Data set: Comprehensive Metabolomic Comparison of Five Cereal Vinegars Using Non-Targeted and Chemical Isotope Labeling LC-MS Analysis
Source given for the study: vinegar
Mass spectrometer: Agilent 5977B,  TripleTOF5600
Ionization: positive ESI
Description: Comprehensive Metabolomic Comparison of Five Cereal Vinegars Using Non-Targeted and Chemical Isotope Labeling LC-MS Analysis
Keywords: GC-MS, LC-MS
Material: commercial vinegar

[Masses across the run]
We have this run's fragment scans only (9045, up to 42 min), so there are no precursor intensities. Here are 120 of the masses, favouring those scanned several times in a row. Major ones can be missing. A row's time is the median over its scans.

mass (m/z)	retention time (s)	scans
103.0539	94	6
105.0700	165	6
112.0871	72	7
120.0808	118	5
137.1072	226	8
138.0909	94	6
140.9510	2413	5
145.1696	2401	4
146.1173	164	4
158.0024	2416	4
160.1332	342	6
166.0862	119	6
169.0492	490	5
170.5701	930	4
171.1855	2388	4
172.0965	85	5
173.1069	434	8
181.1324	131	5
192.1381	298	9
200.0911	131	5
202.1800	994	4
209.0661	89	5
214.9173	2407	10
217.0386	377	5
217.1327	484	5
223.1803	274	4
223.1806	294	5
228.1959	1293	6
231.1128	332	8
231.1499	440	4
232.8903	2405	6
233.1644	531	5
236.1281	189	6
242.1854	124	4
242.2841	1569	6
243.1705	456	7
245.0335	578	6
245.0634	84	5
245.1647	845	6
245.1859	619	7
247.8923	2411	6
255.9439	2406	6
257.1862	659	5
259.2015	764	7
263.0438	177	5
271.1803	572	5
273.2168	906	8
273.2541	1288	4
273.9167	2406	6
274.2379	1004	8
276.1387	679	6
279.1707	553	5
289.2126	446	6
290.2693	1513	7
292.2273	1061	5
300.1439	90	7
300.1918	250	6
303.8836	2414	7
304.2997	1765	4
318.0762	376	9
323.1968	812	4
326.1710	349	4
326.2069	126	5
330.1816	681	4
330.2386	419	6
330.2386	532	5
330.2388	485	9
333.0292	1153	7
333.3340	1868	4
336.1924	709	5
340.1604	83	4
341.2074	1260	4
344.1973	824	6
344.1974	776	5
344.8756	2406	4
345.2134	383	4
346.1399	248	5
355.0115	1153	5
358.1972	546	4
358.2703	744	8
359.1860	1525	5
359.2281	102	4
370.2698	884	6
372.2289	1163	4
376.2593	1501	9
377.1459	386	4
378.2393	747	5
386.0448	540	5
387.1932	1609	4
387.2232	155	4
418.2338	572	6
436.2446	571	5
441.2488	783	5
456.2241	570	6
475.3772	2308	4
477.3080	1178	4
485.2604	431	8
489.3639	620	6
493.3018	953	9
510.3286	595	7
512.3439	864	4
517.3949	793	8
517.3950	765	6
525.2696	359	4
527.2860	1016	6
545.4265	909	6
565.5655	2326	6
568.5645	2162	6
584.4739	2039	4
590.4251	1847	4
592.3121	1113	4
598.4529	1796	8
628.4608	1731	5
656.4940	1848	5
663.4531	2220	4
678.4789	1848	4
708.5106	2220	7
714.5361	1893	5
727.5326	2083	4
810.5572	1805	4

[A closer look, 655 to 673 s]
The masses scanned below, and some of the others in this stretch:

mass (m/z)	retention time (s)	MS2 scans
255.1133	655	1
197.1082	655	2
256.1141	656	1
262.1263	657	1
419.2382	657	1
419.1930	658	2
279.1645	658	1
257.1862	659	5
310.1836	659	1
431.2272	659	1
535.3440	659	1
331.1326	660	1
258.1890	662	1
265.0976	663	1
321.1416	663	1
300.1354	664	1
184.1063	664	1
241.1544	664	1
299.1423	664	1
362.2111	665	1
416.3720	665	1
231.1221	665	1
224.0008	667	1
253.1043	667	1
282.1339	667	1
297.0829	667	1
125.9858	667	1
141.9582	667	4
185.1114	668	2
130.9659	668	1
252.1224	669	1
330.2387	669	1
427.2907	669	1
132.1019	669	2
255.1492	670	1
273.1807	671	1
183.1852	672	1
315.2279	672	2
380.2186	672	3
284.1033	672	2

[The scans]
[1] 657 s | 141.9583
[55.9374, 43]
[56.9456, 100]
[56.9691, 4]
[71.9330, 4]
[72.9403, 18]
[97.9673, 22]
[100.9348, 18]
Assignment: Reads as inorganic or metal-containing ion.

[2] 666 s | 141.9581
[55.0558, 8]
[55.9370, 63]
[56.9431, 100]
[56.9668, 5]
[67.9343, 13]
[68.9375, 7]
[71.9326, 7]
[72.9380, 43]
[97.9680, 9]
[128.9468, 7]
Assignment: Reads as inorganic or metal-containing ion.

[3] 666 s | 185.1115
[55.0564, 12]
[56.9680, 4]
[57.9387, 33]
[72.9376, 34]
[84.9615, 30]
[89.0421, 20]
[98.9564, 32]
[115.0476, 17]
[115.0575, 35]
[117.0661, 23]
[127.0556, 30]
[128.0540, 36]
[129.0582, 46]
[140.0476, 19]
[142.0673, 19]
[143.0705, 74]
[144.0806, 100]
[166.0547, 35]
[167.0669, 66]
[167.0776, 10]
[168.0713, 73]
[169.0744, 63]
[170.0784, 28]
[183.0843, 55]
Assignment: No annotation.

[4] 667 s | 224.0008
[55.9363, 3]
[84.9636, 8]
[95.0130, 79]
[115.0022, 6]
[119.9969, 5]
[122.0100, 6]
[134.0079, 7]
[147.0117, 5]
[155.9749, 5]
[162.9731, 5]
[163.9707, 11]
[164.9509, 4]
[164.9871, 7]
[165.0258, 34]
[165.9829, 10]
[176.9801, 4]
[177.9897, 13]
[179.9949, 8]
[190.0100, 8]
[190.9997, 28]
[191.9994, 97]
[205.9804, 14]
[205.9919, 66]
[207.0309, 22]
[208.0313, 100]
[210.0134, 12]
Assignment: Precursor loses H2O to 205.9919. Fragments with one fitting formula: 95.0130 C5H3O2+.

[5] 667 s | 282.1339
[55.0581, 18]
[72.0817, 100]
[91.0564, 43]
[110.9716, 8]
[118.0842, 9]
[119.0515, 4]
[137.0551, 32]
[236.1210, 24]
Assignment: Ion C14H20NO5+, likely [M+H]+ of C14H19NO5; structure open.

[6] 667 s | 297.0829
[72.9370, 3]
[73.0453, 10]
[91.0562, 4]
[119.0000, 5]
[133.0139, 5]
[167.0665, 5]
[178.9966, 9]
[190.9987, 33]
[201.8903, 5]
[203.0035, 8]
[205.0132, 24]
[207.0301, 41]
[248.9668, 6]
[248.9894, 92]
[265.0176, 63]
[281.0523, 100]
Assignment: Reads as siloxane background ion.

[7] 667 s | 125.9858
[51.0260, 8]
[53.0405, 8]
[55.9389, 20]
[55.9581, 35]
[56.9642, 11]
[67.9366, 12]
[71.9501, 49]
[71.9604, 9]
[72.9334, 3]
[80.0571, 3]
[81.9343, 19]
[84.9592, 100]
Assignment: Reads as inorganic or metal-containing ion.

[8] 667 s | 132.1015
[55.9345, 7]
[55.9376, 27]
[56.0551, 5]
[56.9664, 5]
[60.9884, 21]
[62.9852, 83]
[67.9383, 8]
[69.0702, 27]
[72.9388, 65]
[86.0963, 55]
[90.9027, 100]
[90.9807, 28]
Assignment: Ion C6H14NO2+, likely [M+H]+ of C6H13NO2; structure open. Much of the strong signal is not assigned to this ion.

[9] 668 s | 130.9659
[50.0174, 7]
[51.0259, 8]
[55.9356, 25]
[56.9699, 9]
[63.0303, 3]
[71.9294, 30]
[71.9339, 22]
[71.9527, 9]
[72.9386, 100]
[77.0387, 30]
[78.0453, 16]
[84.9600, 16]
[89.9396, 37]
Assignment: Reads as inorganic or metal-containing ion.

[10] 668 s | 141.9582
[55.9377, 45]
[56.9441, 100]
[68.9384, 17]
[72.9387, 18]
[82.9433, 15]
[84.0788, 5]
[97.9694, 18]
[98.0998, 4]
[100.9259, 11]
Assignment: Reads as inorganic or metal-containing ion.

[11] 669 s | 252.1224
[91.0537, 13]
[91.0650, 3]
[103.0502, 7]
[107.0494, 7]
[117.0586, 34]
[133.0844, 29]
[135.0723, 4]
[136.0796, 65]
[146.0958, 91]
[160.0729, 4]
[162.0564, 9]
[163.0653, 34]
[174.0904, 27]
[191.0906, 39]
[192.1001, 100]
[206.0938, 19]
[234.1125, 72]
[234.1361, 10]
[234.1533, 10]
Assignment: Ion C13H18NO4+, likely [M+H]+ of C13H17NO4; structure open.

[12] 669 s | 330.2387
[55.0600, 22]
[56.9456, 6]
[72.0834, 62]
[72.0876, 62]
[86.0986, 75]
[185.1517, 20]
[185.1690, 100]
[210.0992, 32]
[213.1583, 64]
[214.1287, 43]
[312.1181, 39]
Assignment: Tentative composition C16H32N3O4+. Much of the strong signal is not assigned to this ion.

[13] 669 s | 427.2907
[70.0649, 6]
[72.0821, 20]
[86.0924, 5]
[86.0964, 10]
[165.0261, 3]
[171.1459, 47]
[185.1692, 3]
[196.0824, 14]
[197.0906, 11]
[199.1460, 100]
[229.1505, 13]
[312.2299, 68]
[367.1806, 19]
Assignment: Composition C21H39N4O5+; not identified further. This scan alone may not settle the call.

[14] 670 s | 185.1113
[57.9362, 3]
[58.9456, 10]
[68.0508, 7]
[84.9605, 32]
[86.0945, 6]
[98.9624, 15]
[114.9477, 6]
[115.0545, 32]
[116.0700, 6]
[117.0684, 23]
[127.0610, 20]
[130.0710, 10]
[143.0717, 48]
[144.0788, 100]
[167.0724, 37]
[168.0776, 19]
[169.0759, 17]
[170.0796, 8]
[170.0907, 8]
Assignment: Not annotated.

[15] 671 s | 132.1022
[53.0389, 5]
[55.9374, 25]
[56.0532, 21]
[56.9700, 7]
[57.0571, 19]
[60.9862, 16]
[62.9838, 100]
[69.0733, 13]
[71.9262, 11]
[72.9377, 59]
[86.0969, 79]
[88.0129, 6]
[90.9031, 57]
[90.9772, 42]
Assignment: Composition C6H14NO2+; not identified further. Much of the strong signal is not assigned to this ion.

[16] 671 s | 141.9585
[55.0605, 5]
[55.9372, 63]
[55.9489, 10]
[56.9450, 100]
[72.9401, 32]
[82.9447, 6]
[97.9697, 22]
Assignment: Reads as inorganic or metal-containing ion.

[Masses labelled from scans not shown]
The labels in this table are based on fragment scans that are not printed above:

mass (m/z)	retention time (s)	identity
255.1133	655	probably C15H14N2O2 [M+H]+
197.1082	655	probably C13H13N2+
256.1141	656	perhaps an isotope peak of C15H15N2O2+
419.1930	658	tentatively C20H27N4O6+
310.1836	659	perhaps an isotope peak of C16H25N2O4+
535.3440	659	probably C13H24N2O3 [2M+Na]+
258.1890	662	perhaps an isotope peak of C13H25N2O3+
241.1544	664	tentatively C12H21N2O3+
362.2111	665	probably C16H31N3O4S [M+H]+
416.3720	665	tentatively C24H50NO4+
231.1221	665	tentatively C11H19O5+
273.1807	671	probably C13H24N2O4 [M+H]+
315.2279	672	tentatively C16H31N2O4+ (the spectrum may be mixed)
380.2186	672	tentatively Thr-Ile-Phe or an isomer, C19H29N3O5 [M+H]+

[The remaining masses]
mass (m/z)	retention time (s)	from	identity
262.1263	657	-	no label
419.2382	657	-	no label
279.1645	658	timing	probably [M+Na]+ of the molecule that gives 535.3440 (C13H24N2O3)
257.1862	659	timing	probably [M+H]+ of the molecule that gives 535.3440 (C13H24N2O3)
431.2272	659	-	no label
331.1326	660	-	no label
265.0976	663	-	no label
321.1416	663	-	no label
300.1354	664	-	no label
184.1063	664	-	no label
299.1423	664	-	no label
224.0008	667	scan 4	no label
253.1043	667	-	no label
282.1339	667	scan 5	probably C14H19NO5 [M+H]+
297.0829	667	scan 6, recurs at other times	probably a siloxane background ion (perhaps background, or a peak's tail)
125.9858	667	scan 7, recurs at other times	probably an inorganic or metal-containing ion (perhaps background, or a peak's tail)
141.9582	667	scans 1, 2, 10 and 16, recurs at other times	probably an inorganic or metal-containing ion (perhaps background, or a peak's tail)
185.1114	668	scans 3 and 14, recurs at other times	no label (perhaps background, or a peak's tail)
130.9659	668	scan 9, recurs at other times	probably an inorganic or metal-containing ion (perhaps background, or a peak's tail)
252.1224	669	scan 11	probably C13H17NO4 [M+H]+
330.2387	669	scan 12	tentatively C16H32N3O4+ (the spectrum may be mixed)
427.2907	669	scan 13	probably C21H39N4O5+
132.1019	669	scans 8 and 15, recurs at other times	probably C6H13NO2 [M+H]+ (the spectrum may be mixed) (perhaps background, or a peak's tail)
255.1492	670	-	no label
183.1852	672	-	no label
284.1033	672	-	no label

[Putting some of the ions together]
- At 659 s, 3 masses probably come from one molecule, C13H24N2O3: 535.3440 [2M+Na]+, 257.1862 [M+H]+ and 279.1645 [M+Na]+.